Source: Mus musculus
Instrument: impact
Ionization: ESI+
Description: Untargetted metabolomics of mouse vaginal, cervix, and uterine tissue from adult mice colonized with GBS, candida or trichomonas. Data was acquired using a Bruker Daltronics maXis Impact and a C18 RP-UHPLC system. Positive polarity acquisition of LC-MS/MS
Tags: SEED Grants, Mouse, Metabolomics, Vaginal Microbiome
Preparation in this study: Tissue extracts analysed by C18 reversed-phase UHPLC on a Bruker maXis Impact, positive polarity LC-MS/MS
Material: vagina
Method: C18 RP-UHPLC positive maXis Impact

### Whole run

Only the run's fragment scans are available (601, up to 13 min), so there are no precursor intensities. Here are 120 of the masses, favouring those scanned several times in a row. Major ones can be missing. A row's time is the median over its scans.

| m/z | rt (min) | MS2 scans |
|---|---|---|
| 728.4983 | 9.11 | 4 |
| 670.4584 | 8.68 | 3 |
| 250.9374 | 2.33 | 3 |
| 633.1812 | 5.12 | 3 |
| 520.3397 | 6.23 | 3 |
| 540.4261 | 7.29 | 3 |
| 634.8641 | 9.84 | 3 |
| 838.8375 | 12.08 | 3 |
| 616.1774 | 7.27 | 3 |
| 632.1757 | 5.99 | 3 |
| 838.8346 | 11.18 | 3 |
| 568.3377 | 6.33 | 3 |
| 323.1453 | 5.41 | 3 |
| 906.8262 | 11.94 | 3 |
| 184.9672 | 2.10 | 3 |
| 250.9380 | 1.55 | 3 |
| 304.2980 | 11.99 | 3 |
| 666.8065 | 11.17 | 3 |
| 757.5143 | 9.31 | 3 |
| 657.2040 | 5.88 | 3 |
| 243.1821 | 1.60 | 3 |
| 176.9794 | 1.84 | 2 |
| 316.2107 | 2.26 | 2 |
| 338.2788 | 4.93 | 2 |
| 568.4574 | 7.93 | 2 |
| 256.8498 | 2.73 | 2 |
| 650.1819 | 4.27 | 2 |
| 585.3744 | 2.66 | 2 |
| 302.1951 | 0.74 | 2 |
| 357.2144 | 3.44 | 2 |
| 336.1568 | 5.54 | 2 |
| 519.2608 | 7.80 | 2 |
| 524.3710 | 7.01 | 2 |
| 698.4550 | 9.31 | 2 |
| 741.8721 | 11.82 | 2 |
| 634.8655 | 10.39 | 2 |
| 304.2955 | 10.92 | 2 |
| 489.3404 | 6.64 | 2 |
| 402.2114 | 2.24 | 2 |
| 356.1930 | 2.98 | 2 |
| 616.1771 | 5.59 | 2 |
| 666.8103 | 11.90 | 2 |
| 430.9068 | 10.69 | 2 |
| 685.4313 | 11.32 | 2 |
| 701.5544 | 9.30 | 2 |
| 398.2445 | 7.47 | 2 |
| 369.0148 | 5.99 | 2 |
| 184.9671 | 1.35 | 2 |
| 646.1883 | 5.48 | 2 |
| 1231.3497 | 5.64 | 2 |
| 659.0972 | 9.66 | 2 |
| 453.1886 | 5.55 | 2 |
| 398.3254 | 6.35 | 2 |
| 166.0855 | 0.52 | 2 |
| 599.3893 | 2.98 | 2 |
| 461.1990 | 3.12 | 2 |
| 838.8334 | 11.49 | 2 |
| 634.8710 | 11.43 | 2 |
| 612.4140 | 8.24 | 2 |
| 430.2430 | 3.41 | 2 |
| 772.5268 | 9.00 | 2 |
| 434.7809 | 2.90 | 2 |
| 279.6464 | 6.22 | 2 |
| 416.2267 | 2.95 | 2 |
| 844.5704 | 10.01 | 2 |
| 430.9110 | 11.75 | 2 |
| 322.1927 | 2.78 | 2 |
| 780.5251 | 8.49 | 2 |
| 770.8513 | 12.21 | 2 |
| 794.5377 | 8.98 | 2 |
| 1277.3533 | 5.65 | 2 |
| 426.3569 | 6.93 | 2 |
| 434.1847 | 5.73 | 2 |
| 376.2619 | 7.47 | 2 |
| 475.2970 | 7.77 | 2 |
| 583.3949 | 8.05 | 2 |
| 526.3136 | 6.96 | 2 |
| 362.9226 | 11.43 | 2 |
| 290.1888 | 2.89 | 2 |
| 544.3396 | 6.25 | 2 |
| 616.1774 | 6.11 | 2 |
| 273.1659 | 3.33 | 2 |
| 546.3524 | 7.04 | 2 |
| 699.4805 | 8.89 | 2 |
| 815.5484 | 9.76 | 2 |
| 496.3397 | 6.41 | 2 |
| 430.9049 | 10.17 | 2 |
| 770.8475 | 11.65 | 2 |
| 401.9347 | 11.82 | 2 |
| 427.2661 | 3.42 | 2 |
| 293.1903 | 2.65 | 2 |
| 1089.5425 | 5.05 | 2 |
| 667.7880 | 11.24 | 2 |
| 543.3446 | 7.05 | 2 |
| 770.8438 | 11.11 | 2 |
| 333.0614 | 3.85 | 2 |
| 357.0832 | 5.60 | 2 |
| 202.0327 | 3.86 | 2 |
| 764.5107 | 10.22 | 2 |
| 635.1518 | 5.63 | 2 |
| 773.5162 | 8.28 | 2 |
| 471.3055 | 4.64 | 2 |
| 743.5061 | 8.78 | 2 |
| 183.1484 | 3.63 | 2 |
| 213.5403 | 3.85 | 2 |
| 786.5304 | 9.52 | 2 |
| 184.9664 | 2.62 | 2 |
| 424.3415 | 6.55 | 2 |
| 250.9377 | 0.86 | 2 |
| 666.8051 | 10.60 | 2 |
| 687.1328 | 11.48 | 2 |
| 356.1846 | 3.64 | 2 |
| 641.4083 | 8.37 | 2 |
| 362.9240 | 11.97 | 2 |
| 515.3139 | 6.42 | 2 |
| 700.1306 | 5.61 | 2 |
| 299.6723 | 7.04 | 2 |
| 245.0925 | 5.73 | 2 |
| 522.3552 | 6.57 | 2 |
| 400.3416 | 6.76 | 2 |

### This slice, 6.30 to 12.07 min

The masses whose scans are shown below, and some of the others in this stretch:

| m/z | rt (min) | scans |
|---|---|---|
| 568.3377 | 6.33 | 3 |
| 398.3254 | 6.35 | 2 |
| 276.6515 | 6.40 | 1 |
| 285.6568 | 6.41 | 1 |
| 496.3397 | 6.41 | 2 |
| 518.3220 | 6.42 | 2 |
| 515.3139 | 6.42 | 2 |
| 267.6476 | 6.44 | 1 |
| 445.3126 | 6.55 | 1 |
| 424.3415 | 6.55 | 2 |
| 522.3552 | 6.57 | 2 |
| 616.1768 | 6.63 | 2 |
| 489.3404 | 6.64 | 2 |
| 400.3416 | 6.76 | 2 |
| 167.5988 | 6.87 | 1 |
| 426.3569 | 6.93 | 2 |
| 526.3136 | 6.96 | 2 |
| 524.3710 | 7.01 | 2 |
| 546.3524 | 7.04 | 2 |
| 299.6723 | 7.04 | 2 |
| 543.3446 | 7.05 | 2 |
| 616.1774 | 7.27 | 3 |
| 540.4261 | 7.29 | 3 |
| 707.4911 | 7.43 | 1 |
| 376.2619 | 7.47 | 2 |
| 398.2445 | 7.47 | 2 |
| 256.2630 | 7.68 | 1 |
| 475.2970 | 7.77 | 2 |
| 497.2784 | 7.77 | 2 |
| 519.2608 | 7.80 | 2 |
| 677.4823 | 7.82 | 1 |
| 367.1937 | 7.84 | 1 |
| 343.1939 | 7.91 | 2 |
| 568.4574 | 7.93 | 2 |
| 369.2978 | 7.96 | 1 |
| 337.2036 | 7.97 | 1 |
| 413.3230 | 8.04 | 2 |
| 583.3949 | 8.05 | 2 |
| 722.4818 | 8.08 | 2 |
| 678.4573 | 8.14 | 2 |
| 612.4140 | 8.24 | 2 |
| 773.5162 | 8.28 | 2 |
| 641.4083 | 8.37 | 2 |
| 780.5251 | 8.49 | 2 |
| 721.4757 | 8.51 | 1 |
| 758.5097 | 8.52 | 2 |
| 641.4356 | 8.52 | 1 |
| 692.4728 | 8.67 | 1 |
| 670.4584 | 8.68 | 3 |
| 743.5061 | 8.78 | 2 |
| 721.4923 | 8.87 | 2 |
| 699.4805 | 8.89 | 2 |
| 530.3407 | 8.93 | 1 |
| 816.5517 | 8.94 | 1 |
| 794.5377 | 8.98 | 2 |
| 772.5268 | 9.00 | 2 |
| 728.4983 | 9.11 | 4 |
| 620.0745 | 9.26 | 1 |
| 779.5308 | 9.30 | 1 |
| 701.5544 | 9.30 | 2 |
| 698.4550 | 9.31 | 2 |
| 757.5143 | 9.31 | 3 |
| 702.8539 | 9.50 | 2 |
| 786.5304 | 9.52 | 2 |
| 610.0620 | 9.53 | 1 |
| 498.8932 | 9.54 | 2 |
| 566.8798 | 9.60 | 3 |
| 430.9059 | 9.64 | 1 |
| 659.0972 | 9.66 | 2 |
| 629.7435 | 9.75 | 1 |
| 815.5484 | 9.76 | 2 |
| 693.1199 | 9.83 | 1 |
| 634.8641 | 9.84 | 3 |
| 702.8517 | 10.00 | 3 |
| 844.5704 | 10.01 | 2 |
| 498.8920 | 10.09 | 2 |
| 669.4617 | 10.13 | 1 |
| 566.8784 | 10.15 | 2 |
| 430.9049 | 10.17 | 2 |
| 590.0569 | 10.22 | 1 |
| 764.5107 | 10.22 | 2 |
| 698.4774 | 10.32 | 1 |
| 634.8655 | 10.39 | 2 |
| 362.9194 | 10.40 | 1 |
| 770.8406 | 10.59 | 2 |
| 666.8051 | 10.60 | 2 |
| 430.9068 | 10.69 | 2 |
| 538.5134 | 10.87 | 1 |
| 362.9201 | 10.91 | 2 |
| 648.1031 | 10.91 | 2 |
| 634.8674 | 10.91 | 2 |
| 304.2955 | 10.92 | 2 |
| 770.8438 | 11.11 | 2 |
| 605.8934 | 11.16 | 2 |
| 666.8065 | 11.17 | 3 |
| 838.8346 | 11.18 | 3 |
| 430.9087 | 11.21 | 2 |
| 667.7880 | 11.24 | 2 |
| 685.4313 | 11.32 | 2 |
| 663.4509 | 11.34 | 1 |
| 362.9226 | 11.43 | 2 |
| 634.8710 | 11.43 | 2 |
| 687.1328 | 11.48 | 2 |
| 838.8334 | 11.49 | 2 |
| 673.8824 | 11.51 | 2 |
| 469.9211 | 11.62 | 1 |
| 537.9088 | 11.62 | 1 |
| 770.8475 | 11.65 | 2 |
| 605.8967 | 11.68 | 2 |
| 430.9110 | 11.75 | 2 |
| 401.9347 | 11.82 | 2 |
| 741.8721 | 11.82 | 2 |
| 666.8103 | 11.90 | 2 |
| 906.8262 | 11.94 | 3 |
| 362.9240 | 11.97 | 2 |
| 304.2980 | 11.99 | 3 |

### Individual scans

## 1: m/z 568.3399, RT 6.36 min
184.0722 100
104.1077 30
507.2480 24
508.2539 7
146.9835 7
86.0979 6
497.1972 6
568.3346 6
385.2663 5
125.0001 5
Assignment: Likely the lipid LPC 22:6 (C30H50NO7P, [M+H]+). Confidence 0.84.
Assigned peaks: 104.1077 C5H14NO+; 125.0001 C2H6O4P+; 146.9835 C4H4O4P+; 184.0722 C5H15NO4P+; 568.3346 precursor

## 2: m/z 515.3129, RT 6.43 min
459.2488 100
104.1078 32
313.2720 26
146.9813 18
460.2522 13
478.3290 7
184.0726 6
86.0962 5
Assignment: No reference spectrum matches. Formula: undetermined. Mass differences fit C4H8 to 459.2488. Low-mass fragments fit 104.1078 C5H14NO+. Possible markers: 104.1078 (choline).

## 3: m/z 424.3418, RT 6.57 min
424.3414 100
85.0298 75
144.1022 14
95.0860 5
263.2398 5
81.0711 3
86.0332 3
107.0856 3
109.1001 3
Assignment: Ion formula C25H46NO4+; adduct and structure open. This scan alone may not settle the call.

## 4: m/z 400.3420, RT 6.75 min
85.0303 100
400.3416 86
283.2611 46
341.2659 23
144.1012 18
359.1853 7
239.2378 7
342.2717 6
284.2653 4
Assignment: Ion formula C23H46NO4+; adduct and structure open. This scan alone may not settle the call.

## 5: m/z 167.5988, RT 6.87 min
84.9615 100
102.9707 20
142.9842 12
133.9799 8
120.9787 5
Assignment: Likely inorganic or metal-containing ion. Confidence 0.80.

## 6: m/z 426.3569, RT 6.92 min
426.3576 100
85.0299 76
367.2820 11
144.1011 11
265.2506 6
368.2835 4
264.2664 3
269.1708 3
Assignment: Ion formula C25H48NO4+; adduct and structure open. This scan alone may not settle the call.

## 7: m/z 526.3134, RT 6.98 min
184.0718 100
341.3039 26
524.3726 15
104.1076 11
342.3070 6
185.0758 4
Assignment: Likely the lipid LPS 18:0 (C24H48NO9P, [M+H]+). Confidence 0.78.
Assigned peaks: 104.1076 C5H14NO+; 184.0718 C5H15NO4P+; 341.3039 C21H41O3+ (loss of C3H8NO6P)

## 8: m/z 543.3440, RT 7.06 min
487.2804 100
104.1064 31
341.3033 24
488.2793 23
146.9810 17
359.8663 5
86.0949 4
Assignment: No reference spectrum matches. Formula: undetermined. Mass differences fit C4H8 to 487.2804. Low-mass fragments fit 104.1064 C5H14NO+. Possible markers: 104.1064 (choline).

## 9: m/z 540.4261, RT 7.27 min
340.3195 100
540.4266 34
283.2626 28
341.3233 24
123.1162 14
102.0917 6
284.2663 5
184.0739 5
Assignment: Likely formula C31H57NO6 ([M+H]+, ion C31H58NO6+). Confidence 0.81. Likely class: Fatty Acyls.
Assigned peaks: 102.0917 C5H12NO+; 123.1162 C9H15+; 283.2626 C18H35O2+; 340.3195 C21H42NO2+; 540.4266 precursor
Chance of each structure for C31H57NO6 [M+H]+: 0.23 CCCCCCCCCCCCCCCC(=O)OCCN1C(C)(C)CC(OC(=O)CCC(=O)O)CC1(C)C (in silico); 0.77 not listed

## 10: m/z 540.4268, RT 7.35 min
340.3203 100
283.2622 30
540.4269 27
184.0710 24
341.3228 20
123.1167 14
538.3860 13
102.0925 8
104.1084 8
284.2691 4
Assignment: Likely formula C31H57NO6 ([M+H]+, ion C31H58NO6+). Confidence 0.74. Likely class: Fatty Acyls. This scan alone may not settle the call.
Assigned peaks: 102.0925 C5H12NO+; 123.1167 C9H15+; 283.2622 C18H35O2+; 340.3203 C21H42NO2+; 540.4269 precursor
Chance of each structure for C31H57NO6 [M+H]+: 0.18 CCCCCCCCCCCCCCCC(=O)OCCN1C(C)(C)CC(OC(=O)CCC(=O)O)CC1(C)C (in silico); 0.82 not listed

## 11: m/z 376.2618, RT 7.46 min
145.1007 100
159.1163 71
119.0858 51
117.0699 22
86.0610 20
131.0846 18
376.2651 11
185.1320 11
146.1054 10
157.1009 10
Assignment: Likely formula C26H33NO ([M+H]+, ion C26H34NO+). Confidence 0.88.
Assigned peaks: 86.0610 C4H8NO+; 117.0699 C9H9+; 119.0858 C9H11+; 131.0846 C10H11+; 145.1007 C11H13+; 157.1009 C12H13+; 159.1163 C12H15+; 185.1320 C14H17+ (loss of C12H17NO); 376.2651 precursor

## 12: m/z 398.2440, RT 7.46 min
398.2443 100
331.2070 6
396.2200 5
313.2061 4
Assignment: Comes out with scan 11, and the two masses fit one molecule, C26H33NO, as [M+H]+ there and [M+Na]+ here. The ion is then C26H33NNaO+.

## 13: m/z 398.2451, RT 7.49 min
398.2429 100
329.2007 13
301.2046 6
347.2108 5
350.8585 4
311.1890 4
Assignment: Appears at about the same time as scan 11, and the two masses fit one molecule, C26H33NO, as [M+H]+ there and [M+Na]+ here. The ion is then C26H33NNaO+.

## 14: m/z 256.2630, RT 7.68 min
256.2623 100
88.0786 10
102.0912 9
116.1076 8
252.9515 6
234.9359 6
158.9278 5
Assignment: Ion formula C16H34NO+; adduct and structure open.

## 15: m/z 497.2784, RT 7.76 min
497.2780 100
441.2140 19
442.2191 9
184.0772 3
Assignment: Tentatively Cc1c(C)c(S(=O)(=O)NC(N)=NCCCC(N)C(=O)OC(C)(C)C)c(C)c2c1OC(C)(C)CC2 (C24H40N4O5S, [M+H]+). This scan alone may not settle the call. Confidence 0.53.
Assigned peaks: 441.2140 C20H33N4O5S+ (loss of C4H8); 497.2780 precursor
Chance of each structure for C24H40N4O5S [M+H]+: 0.53 Cc1c(C)c(S(=O)(=O)NC(N)=NCCCC(N)C(=O)OC(C)(C)C)c(C)c2c1OC(C)(C)CC2; 0.47 not listed

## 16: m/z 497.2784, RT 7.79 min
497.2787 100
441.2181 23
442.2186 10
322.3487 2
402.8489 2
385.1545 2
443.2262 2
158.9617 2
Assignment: Tentatively Cc1c(C)c(S(=O)(=O)NC(N)=NCCCC(N)C(=O)OC(C)(C)C)c(C)c2c1OC(C)(C)CC2 (C24H40N4O5S, [M+H]+). This scan alone may not settle the call. Confidence 0.53.
Assigned peaks: 385.1545 C16H25N4O5S+ (loss of C8H16); 441.2181 C20H33N4O5S+ (loss of C4H8); 497.2787 precursor
Chance of each structure for C24H40N4O5S [M+H]+: 0.53 Cc1c(C)c(S(=O)(=O)NC(N)=NCCCC(N)C(=O)OC(C)(C)C)c(C)c2c1OC(C)(C)CC2; 0.47 not listed

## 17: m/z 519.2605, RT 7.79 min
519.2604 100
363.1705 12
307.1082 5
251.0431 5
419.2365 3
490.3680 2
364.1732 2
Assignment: Comes out with scan 15, and together they fit one molecule, C24H40N4O5S, as [M+H]+ there and [M+Na]+ here. Without that clue: Ion formula probably C32H36N2NaO3+. Another ion of the same compound would help confirm this. Confidence 0.73.

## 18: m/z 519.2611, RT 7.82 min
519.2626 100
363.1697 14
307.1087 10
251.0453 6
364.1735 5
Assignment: Appears at about the same time as scan 15, and together they fit one molecule, C24H40N4O5S, as [M+H]+ there and [M+Na]+ here. From this scan alone: Ion formula probably C32H36N2NaO3+. Another ion of the same compound would help confirm this. Confidence 0.82.

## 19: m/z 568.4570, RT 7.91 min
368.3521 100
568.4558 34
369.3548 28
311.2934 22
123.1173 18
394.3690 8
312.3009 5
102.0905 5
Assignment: Likely formula C33H61NO6 ([M+H]+, ion C33H62NO6+). Confidence 0.88.
Assigned peaks: 102.0905 C5H12NO+; 123.1173 C9H15+; 311.2934 C20H39O2+; 368.3521 C23H46NO2+; 394.3690 C25H48NO2+ (loss of C8H14O4); 568.4558 precursor
Chance of each structure for C33H61NO6 [M+H]+: 0.22 CCCCCCCCCCCCCCCCCC(=O)OCCN1C(C)(C)CC(OC(=O)CCC(=O)O)CC1(C)C (in silico); 0.78 not listed

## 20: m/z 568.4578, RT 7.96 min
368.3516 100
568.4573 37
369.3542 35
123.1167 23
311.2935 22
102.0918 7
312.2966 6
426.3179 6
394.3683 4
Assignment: Likely formula C33H61NO6 ([M+H]+, ion C33H62NO6+). Confidence 0.88.
Assigned peaks: 102.0918 C5H12NO+; 123.1167 C9H15+; 311.2935 C20H39O2+; 368.3516 C23H46NO2+; 394.3683 C25H48NO2+ (loss of C8H14O4); 426.3179 C24H44NO5+ (loss of C9H18O); 568.4573 precursor
Chance of each structure for C33H61NO6 [M+H]+: 0.22 CCCCCCCCCCCCCCCCCC(=O)OCCN1C(C)(C)CC(OC(=O)CCC(=O)O)CC1(C)C (in silico); 0.78 not listed

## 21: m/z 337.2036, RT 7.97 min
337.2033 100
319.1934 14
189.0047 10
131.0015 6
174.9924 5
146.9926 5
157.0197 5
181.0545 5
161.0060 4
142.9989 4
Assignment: Ion formula probably C19H30ClN2O+. This scan alone may not settle the call.

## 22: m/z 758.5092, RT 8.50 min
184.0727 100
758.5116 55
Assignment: Likely the lipid PC 36:7 (C44H74NO8P, [M+H-H2O]+). Confidence 0.81.
Assigned peaks: 184.0727 C5H15NO4P+; 758.5116 precursor

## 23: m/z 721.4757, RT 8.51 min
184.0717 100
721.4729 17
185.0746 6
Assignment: Ion formula probably C36H70N2O10P+. Confidence 0.64.

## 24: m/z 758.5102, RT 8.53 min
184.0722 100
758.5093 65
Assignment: Likely the lipid PC 36:7 (C44H74NO8P, [M+H-H2O]+). This scan alone may not settle the call. Confidence 0.75.
Assigned peaks: 184.0722 C5H15NO4P+; 758.5093 precursor

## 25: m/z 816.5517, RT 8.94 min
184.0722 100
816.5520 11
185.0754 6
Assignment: Ion formula probably C47H79NO8P+. This scan alone may not settle the call. Confidence 0.73.
Assigned peaks: 184.0722 C5H15NO4P+; 816.5520 precursor

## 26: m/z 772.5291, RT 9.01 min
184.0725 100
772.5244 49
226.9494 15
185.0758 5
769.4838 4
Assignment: Ion formula probably C43H76NNaO7P+. Confidence 0.89. Likely class: Glycerophospholipids. Another ion of the same compound would help confirm this.

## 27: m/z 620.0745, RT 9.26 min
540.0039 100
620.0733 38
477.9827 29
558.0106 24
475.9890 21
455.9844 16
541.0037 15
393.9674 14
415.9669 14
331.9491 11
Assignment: Likely inorganic or metal-containing ion. Confidence 0.80.

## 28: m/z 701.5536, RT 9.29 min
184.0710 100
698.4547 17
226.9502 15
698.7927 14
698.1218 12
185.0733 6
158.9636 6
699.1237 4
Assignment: Ion formula C39H78N2O6P+; adduct and structure open. This scan alone may not settle the call. Much of the strong signal is not assigned to this ion.

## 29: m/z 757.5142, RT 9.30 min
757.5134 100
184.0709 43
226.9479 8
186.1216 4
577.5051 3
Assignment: Ion formula probably C40H74N2O9P+. This scan alone may not settle the call.

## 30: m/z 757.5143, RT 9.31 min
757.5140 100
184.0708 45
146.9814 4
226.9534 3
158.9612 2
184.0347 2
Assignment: Ion formula probably C40H74N2O9P+. This scan alone may not settle the call.

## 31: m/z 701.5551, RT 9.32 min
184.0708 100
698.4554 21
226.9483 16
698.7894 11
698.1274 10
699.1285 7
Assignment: Ion formula C39H78N2O6P+; adduct and structure open. This scan alone may not settle the call. Much of the strong signal is not assigned to this ion.

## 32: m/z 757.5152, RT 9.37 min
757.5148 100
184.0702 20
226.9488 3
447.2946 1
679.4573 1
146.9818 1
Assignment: Tentatively the lipid PS O-34:5 (C40H70NO9P, [M+NH4]+). This scan alone may not settle the call. Confidence 0.52.

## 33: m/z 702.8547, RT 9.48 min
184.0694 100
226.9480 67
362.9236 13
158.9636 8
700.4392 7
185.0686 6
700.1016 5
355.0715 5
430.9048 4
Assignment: Probably not a sample metabolite as such: salt cluster ion, C7H14O21P2Na9+. This scan alone may not settle the call. Confidence 0.80.

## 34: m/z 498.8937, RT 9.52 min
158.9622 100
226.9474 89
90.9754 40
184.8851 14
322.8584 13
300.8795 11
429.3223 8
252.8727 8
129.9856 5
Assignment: Likely inorganic or metal-containing ion. Confidence 0.80.

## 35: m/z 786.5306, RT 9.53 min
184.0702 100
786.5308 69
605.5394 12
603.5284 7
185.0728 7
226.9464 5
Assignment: Ion formula probably C42H77NO10P+.

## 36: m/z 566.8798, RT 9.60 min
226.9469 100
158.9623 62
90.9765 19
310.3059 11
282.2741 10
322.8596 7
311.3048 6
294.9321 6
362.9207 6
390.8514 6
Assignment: Likely inorganic or metal-containing ion. Confidence 0.80.

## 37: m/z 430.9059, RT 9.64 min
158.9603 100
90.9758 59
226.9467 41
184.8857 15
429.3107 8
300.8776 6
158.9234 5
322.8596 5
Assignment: Likely inorganic or metal-containing ion. Confidence 0.80.

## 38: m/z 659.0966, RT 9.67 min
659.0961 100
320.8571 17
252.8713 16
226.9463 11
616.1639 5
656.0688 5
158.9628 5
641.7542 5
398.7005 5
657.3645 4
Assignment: Likely inorganic or metal-containing ion. This scan alone may not settle the call. Confidence 0.75.

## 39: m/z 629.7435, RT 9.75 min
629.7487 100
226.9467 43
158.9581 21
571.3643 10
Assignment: Likely inorganic or metal-containing ion. This scan alone may not settle the call. Confidence 0.78.

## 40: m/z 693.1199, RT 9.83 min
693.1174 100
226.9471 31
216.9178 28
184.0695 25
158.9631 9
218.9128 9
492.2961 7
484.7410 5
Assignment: Likely inorganic or metal-containing ion. Confidence 0.80.

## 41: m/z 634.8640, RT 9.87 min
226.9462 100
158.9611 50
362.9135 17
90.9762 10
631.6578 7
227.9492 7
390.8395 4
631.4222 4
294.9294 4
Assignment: Likely inorganic or metal-containing ion. Confidence 0.80.

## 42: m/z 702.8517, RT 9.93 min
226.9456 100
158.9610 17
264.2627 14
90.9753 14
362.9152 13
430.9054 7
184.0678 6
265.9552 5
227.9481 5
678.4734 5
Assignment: Probably not a sample metabolite as such: salt cluster ion, C7H14O21P2Na9+. Confidence 0.82.

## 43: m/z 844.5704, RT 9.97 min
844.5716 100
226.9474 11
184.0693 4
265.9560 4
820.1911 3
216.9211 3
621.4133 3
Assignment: Ion formula probably C45H83NO11P+. This scan alone may not settle the call.

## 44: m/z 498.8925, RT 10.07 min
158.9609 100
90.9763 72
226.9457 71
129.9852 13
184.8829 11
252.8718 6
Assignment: Likely inorganic or metal-containing ion. Confidence 0.80.

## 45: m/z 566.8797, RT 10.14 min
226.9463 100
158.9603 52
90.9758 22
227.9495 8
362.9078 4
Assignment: Likely inorganic or metal-containing ion. Confidence 0.80.

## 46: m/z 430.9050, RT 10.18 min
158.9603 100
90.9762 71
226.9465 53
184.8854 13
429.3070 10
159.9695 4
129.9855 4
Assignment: Likely inorganic or metal-containing ion. Confidence 0.80.

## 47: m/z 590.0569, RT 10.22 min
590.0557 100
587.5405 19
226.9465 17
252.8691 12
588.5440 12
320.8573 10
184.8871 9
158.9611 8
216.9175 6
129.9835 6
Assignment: Likely inorganic or metal-containing ion. Confidence 0.80.

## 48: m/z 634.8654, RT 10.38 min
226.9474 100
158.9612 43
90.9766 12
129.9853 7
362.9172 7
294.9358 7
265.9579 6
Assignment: Likely inorganic or metal-containing ion. Confidence 0.80.

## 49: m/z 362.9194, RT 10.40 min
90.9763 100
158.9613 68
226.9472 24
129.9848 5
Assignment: Likely inorganic or metal-containing ion. Confidence 0.80.

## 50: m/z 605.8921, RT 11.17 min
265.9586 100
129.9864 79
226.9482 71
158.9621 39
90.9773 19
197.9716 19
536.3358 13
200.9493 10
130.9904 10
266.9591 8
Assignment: Likely inorganic or metal-containing ion. Confidence 0.80.

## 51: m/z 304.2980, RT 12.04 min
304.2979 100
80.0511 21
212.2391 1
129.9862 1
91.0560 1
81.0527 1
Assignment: Ion formula C21H38N+; adduct and structure open. This scan alone may not settle the call.

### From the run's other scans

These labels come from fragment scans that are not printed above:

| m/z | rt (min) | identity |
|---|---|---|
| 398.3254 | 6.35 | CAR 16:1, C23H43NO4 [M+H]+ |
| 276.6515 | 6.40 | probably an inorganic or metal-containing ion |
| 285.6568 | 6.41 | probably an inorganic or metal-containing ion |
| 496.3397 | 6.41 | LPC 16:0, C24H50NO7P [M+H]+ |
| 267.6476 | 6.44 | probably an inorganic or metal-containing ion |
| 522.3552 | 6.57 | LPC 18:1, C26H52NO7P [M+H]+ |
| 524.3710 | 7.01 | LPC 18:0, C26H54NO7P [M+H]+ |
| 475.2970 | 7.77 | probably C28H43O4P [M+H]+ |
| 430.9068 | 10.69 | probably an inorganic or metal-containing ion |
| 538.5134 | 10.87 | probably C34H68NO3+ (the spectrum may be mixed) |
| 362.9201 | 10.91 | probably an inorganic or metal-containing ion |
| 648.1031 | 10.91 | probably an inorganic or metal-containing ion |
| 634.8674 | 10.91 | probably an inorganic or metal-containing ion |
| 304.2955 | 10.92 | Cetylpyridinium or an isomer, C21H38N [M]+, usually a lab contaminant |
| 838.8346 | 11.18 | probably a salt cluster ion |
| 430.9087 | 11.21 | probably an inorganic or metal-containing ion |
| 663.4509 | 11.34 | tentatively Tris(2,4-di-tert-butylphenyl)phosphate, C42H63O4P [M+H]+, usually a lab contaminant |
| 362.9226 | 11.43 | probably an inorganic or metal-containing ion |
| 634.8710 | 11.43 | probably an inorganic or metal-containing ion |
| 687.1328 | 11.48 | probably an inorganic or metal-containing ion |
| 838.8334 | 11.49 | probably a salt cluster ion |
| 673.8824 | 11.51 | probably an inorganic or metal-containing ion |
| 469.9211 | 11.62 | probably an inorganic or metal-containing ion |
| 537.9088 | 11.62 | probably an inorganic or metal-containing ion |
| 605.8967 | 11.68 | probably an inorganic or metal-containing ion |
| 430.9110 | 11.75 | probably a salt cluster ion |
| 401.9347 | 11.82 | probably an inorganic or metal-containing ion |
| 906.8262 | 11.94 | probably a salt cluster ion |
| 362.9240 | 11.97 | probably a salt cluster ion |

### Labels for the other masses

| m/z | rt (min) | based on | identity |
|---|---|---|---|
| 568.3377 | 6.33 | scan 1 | likely LPC 22:6, C30H50NO7P [M+H]+ |
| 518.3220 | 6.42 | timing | probably [M+Na]+ of the molecule that gives 496.3397 (LPC 16:0) |
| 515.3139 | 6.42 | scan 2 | unknown |
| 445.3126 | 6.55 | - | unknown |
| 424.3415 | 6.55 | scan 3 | probably C25H46NO4+ |
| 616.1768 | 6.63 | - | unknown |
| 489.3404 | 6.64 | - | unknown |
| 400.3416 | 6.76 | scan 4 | probably C23H46NO4+ |
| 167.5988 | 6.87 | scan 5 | probably an inorganic or metal-containing ion |
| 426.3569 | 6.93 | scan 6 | probably C25H48NO4+ |
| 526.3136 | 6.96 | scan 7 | likely LPS 18:0, C24H48NO9P [M+H]+ |
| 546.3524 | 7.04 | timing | probably [M+Na]+ of the molecule that gives 524.3710 (LPC 18:0) |
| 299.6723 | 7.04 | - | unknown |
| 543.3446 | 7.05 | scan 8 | unknown |
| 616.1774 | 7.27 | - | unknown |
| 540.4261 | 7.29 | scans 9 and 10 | probably C31H57NO6 [M+H]+ |
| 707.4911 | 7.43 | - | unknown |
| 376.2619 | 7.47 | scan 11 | probably C26H33NO [M+H]+ |
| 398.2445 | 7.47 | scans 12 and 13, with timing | probably [M+Na]+ of the molecule that gives 376.2619 (C26H33NO) |
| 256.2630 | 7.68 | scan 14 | probably C16H34NO+ |
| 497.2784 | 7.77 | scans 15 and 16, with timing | tentatively Cc1c(C)c(S(=O)(=O)NC(N)=NCCCC(N)C(=O)OC(C)(C)C)c(C)c2c1OC(C)(C)CC2, C24H40N4O5S [M+H]+, though it may just be [M+Na]+ of the molecule that gives 475.2970 (C28H43O4P) |
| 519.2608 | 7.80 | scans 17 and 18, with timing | tentatively C32H36N2NaO3+, though it may just be [M+Na]+ of the molecule that gives 497.2784 (C24H40N4O5S) |
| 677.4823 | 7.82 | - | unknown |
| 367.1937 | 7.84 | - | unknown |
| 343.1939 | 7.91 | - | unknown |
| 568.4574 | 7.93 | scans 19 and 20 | probably C33H61NO6 [M+H]+ |
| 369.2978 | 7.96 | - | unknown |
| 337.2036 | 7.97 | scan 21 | tentatively C19H30ClN2O+ |
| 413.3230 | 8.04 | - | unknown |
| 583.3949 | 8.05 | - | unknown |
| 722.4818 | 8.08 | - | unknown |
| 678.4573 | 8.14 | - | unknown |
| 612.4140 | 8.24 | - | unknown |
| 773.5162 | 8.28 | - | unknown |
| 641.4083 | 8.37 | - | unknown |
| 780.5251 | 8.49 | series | probably a PEG-type polymer or detergent, in a series 44.026 Da apart in neutral mass |
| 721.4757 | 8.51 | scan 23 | tentatively C36H70N2O10P+ |
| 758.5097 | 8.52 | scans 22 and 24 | likely PC 36:7, C44H74NO8P [M+H-H2O]+, though it lies in a PEG-type series |
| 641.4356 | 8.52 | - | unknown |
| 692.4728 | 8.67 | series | probably a PEG-type polymer or detergent, in a series 44.026 Da apart in neutral mass |
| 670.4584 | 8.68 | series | probably a PEG-type polymer or detergent, in a series 44.026 Da apart in neutral mass |
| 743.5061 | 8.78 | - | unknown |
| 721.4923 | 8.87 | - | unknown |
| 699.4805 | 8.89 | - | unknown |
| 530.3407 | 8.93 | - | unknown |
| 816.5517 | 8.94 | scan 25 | tentatively C47H79NO8P+, in a PEG-type series, so probably a contaminant |
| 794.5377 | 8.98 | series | probably a PEG-type polymer or detergent, in a series 44.026 Da apart in neutral mass |
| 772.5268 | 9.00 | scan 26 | tentatively C43H76NNaO7P+, in a PEG-type series, so probably a contaminant |
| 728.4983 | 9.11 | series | probably a PEG-type polymer or detergent, in a series 44.026 Da apart in neutral mass |
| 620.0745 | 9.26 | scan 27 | probably an inorganic or metal-containing ion |
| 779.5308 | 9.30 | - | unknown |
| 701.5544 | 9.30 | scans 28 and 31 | probably C39H78N2O6P+ (the spectrum may be mixed) |
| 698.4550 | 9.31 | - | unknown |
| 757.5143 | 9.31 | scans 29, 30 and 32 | tentatively PS O-34:5, C40H70NO9P [M+NH4]+ |
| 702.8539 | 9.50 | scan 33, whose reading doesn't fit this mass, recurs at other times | unknown (perhaps background, or a peak's tail) |
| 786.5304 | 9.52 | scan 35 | tentatively C42H77NO10P+ |
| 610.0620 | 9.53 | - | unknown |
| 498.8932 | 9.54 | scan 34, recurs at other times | probably an inorganic or metal-containing ion (perhaps background, or a peak's tail) |
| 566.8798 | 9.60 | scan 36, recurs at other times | probably an inorganic or metal-containing ion (perhaps background, or a peak's tail) |
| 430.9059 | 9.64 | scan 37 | probably an inorganic or metal-containing ion |
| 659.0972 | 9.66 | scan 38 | probably an inorganic or metal-containing ion |
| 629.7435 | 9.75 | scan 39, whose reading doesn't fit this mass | unknown |
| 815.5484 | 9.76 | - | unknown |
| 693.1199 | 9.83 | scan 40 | probably an inorganic or metal-containing ion |
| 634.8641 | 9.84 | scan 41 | probably an inorganic or metal-containing ion |
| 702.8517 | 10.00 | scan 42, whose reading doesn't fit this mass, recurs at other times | unknown (perhaps background, or a peak's tail) |
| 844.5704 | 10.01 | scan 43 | tentatively C45H83NO11P+ |
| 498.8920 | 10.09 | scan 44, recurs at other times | probably an inorganic or metal-containing ion (perhaps background, or a peak's tail) |
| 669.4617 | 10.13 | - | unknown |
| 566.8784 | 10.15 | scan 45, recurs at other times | probably an inorganic or metal-containing ion (perhaps background, or a peak's tail) |
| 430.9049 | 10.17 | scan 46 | probably an inorganic or metal-containing ion |
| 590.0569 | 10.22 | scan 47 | probably an inorganic or metal-containing ion |
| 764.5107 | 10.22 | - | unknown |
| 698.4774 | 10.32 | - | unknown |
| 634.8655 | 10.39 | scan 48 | probably an inorganic or metal-containing ion |
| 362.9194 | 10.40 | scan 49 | probably an inorganic or metal-containing ion |
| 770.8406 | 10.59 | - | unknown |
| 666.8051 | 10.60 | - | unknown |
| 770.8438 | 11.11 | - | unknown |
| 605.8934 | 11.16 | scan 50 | probably an inorganic or metal-containing ion |
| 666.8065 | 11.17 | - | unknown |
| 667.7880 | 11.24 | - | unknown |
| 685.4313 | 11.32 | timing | probably [M+Na]+ of the molecule that gives 663.4509 (tentatively Tris(2,4-di-tert-butylphenyl)phosphate), usually a lab contaminant |
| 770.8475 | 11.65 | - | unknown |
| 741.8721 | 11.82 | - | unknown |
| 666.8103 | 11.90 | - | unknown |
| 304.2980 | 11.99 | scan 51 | probably C21H38N+ |

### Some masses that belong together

- At 6.41 min, 2 masses probably come from one molecule, LPC 16:0 (C24H50NO7P): 496.3397 [M+H]+ and 518.3220 [M+Na]+.
- At 7.01 min, 2 masses probably come from one molecule, LPC 18:0 (C26H54NO7P): 524.3710 [M+H]+ and 546.3524 [M+Na]+.
- At 7.47 min, 2 masses probably come from one molecule, C26H33NO: 376.2619 [M+H]+ and 398.2445 [M+Na]+.
- At 11.34 min, 2 masses probably come from one molecule, tentatively Tris(2,4-di-tert-butylphenyl)phosphate (C42H63O4P), usually a lab contaminant: 663.4509 [M+H]+ and 685.4313 [M+Na]+.